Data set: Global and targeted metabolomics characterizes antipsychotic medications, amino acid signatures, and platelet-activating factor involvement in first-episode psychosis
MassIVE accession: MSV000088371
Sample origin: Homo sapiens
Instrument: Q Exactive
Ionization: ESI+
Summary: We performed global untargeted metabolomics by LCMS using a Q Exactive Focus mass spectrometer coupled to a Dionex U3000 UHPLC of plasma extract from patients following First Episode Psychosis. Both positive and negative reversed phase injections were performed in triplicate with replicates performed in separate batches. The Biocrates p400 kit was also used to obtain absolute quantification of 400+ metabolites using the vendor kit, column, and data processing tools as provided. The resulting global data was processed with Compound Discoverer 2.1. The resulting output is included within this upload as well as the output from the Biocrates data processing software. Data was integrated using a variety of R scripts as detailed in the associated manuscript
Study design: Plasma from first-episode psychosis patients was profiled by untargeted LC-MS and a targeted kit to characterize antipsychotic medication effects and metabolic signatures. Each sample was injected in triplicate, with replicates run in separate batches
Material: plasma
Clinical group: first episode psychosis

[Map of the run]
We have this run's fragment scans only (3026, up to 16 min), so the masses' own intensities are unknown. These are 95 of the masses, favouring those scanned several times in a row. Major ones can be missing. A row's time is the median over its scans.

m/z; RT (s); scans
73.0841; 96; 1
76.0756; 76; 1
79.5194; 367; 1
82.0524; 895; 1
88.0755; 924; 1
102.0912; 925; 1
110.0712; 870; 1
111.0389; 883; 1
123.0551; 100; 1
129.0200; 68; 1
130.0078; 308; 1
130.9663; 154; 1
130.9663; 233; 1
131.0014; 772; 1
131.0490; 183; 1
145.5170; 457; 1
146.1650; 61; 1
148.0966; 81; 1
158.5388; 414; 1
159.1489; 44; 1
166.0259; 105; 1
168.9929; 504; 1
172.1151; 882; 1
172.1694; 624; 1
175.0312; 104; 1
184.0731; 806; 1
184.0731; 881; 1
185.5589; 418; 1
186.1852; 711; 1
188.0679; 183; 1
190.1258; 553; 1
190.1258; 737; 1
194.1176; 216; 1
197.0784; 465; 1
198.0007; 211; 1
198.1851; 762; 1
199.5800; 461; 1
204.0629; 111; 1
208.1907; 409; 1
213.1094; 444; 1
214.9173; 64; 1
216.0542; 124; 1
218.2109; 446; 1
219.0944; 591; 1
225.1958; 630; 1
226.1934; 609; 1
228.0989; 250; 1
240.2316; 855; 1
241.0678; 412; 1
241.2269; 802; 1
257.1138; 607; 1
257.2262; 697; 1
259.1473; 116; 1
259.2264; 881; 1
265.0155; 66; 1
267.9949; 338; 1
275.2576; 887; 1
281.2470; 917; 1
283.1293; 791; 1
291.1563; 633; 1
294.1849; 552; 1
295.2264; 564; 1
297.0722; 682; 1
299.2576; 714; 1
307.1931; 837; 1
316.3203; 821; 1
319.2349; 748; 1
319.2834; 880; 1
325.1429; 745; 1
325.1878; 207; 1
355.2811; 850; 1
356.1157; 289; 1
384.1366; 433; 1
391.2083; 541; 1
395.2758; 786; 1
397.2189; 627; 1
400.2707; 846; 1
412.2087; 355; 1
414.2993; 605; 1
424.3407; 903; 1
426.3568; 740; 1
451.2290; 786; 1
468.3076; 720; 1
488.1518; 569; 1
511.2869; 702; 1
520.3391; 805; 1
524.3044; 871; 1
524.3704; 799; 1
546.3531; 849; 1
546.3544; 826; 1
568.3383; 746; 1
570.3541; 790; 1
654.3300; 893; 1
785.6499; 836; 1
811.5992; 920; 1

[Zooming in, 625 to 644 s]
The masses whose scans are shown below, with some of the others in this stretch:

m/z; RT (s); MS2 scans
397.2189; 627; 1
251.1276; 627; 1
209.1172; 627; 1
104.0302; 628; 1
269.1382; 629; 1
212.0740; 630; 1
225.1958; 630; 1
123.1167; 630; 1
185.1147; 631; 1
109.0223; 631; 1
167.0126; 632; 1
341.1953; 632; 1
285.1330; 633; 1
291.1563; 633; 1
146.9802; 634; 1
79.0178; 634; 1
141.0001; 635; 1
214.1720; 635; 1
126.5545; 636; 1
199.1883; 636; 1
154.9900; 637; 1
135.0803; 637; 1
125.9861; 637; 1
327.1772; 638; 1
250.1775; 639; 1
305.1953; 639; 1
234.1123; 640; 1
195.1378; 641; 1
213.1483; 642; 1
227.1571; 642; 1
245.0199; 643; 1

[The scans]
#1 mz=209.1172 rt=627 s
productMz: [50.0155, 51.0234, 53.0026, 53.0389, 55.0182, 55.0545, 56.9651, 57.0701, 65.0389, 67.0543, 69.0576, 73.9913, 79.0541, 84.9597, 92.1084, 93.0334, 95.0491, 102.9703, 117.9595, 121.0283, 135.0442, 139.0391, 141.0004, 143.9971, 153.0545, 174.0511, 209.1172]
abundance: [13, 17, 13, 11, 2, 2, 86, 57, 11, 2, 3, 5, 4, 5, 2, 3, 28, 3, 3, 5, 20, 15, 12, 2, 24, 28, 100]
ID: Best ion formula, uncertain: C12H17O3+.
Peaks:
- 50.0155 C4H2+•
- 51.0234 C4H3+
- 53.0026 C3HO+
- 53.0389 C4H5+
- 57.0701 C4H9+
- 65.0389 C5H5+
- 79.0541 C6H7+
- 95.0491 C6H7O+
- 121.0283 C7H5O2+ loss of C5H12O
- 135.0442 C8H7O2+ loss of C4H10O
- 139.0391 C7H7O3+ loss of C5H10
- 153.0545 C8H9O3+ loss of C4H8
- 209.1172 precursor

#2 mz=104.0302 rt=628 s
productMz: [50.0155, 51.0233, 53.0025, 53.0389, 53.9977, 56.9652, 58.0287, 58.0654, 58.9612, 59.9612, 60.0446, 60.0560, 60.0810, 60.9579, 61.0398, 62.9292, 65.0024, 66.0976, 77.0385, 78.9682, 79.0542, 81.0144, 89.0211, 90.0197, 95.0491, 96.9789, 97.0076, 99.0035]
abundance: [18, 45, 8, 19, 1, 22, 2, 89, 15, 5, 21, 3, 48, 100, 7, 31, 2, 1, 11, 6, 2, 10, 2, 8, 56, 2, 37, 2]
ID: No annotation.

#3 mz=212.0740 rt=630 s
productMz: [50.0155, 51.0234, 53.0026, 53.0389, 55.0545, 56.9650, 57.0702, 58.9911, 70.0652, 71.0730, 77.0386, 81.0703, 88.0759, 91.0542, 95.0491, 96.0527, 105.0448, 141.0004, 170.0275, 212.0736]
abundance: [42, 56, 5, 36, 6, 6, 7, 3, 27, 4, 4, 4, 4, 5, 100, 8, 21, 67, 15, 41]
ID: Best ion formula, uncertain: C10H14NO2S+.
Possible structures for C10H13NO2S [M+H]+ (probability):
- 1-(benzenesulfonyl)pyrrolidine, O=S(=O)(c1ccccc1)N1CCCC1: 0.44
- not listed: 0.56
Peaks:
- 50.0155 C4H2+•
- 51.0234 C4H3+
- 53.0026 C3HO+
- 53.0389 C4H5+
- 55.0545 C4H7+
- 57.0702 C4H9+
- 70.0652 C4H8N+
- 91.0542 C7H7+
- 95.0491 C6H7O+
- 141.0004 C6H5O2S+ loss of C4H9N
- 170.0275 C7H8NO2S+ loss of C3H6
- 212.0736 precursor

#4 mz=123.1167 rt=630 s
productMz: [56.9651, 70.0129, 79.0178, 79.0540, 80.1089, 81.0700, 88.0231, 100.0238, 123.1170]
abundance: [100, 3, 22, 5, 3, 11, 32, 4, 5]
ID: Best ion formula, uncertain: C9H15+. The call may need more than this one scan. Some main peaks are unassigned, so the spectrum may be mixed.

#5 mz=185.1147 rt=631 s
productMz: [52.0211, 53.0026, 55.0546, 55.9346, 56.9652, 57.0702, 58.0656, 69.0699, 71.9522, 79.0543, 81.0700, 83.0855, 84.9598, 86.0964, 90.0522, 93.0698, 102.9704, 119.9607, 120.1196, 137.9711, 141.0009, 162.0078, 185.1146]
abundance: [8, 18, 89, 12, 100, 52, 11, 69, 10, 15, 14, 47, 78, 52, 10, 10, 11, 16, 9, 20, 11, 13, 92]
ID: Small ions: 57.0702 C4H9+.

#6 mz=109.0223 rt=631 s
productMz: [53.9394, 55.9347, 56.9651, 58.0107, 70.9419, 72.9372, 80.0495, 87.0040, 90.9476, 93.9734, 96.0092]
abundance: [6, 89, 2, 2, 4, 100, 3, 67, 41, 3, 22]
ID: Reads as inorganic or metal-containing ion.

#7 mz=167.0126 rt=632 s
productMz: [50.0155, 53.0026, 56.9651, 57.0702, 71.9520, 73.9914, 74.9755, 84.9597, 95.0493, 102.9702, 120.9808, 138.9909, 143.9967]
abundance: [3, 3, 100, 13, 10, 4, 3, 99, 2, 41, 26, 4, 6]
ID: Reads as inorganic or metal-containing ion.

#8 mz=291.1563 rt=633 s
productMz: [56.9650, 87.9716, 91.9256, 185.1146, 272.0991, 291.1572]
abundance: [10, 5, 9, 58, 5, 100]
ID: Best ion formula, uncertain: C15H24NaO4+. This scan alone may not settle the call.
Peaks:
- 185.1146 C8H18NaO3+
- 291.1572 precursor

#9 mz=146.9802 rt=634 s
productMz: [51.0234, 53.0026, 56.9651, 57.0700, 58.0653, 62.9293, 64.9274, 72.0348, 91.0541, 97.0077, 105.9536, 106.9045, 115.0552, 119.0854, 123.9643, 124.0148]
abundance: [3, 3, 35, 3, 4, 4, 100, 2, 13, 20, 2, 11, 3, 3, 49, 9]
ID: Reads as inorganic or metal-containing ion.

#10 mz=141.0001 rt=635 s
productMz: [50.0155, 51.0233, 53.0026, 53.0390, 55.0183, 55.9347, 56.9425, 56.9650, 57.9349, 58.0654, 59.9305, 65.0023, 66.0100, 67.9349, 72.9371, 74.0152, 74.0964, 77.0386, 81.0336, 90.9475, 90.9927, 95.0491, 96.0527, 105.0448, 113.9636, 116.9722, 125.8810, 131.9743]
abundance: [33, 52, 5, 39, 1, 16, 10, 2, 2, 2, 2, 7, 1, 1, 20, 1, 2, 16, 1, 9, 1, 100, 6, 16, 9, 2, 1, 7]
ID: The ion is C6H5O2S+. Some main peaks are unassigned, so the spectrum may be mixed.

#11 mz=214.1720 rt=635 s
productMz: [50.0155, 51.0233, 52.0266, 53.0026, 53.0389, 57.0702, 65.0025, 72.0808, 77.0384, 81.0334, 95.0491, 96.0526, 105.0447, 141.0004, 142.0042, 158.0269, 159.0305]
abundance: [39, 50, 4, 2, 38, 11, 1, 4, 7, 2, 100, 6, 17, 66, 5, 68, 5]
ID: Not annotated.

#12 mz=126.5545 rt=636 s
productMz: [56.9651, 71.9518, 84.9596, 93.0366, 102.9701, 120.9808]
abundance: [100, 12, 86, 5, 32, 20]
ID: Reads as inorganic or metal-containing ion.

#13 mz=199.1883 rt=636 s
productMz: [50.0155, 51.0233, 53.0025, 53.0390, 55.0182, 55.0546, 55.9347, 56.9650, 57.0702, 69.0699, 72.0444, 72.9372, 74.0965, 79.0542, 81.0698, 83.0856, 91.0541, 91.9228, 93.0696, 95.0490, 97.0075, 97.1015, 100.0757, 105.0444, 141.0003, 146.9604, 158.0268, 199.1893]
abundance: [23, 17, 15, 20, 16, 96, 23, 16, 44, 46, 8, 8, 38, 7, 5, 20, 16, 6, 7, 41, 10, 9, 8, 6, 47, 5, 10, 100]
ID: C12H24NO+; most likely C12H23NO as [M+H]+. No structure assigned. What was isolated is the M+1 isotope of that ion.

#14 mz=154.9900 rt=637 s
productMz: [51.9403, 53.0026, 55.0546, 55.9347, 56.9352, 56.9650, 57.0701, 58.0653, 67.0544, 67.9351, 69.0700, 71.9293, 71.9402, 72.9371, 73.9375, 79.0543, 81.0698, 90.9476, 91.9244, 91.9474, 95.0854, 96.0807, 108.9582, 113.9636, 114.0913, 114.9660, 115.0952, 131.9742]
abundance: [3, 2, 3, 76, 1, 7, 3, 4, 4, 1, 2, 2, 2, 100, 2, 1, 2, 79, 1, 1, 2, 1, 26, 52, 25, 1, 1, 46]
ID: Reads as inorganic or metal-containing ion.

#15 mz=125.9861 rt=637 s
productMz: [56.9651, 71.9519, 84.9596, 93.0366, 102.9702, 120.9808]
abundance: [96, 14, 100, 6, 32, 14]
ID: Reads as inorganic or metal-containing ion.

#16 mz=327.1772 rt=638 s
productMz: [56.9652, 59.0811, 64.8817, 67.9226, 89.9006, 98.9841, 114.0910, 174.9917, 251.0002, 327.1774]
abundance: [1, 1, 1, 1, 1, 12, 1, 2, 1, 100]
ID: C15H28NaO6+; most likely C15H28O6 as [M+Na]+. No structure assigned. Another ion of the same compound would help confirm this.

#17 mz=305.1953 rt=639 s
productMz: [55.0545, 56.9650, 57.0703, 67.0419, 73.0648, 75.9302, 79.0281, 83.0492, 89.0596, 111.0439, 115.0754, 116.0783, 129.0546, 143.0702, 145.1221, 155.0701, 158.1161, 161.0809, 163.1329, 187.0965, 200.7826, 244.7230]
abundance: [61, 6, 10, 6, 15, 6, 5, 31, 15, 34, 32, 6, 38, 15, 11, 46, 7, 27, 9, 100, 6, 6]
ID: Elutes with scan 16, and the two masses fit one molecule, C15H28O6, as [M+Na]+ there and [M+H]+ here. That would make the ion C15H29O6+.
Peaks:
- 55.0545 C4H7+
- 57.0703 C4H9+
- 73.0648 C4H9O+
- 83.0492 C5H7O+
- 89.0596 C4H9O2+
- 111.0439 C6H7O2+
- 115.0754 C6H11O2+
- 129.0546 C6H9O3+
- 143.0702 C7H11O3+
- 145.1221 C8H17O2+
- 155.0701 C8H11O3+
- 161.0809 C7H13O4+
- 163.1329 C8H19O3+
- 187.0965 C9H15O4+

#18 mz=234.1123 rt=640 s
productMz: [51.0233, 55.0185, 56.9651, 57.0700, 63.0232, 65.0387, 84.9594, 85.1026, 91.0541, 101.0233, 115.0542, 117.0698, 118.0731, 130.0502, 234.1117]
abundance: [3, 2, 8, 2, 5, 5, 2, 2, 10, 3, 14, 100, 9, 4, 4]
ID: The ion is C13H16NO3+.
Peaks:
- 63.0232 C5H3+
- 65.0387 C5H5+
- 91.0541 C7H7+
- 115.0542 C9H7+
- 117.0698 C9H9+
- 234.1117 precursor

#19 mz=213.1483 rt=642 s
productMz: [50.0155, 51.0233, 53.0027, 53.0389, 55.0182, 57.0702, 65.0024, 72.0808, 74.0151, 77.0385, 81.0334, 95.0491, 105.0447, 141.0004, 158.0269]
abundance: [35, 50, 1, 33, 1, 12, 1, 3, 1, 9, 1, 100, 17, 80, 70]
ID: The ion is C12H21O3+. Another ion of the same compound would help confirm this.
Peaks:
- 50.0155 C4H2+•
- 51.0233 C4H3+
- 53.0389 C4H5+
- 57.0702 C4H9+
- 77.0385 C6H5+
- 95.0491 C6H7O+

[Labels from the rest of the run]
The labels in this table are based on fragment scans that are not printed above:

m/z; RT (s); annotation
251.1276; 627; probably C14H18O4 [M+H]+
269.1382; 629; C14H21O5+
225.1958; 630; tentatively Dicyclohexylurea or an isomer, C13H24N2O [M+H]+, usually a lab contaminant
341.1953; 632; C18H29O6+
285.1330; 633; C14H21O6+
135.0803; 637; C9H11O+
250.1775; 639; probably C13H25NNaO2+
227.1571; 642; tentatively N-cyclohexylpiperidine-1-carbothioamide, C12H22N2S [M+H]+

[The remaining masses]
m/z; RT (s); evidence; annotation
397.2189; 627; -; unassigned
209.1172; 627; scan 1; tentatively C12H17O3+
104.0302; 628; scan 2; unassigned
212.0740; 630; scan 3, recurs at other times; tentatively C10H14NO2S+ (perhaps background, or a peak's tail)
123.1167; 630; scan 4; tentatively C9H15+ (the spectrum may be mixed)
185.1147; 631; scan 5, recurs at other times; unassigned (perhaps background, or a peak's tail)
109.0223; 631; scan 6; probably an inorganic or metal-containing ion
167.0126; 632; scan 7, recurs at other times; probably an inorganic or metal-containing ion (perhaps background, or a peak's tail)
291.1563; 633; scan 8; tentatively C15H24NaO4+
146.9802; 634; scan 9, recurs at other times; probably an inorganic or metal-containing ion (perhaps background, or a peak's tail)
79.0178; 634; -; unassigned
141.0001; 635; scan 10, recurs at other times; probably C6H5O2S+ (the spectrum may be mixed) (perhaps background, or a peak's tail)
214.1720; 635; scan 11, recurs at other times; unassigned (perhaps background, or a peak's tail)
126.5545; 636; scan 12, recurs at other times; probably an inorganic or metal-containing ion (perhaps background, or a peak's tail)
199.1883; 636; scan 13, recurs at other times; perhaps an isotope peak of C12H24NO+ (perhaps background, or a peak's tail)
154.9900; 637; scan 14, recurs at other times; probably an inorganic or metal-containing ion (perhaps background, or a peak's tail)
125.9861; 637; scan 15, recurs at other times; probably an inorganic or metal-containing ion (perhaps background, or a peak's tail)
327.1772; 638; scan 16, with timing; probably [M+Na]+ of the molecule that gives 305.1953 (C15H28O6)
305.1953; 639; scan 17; probably C15H28O6 [M+H]+
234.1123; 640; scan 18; C13H16NO3+
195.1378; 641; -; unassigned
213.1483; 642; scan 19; probably C12H21O3+
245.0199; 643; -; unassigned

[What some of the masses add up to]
- At 639 s, 2 masses probably come from one molecule, C15H28O6: 305.1953 [M+H]+ and 327.1772 [M+Na]+.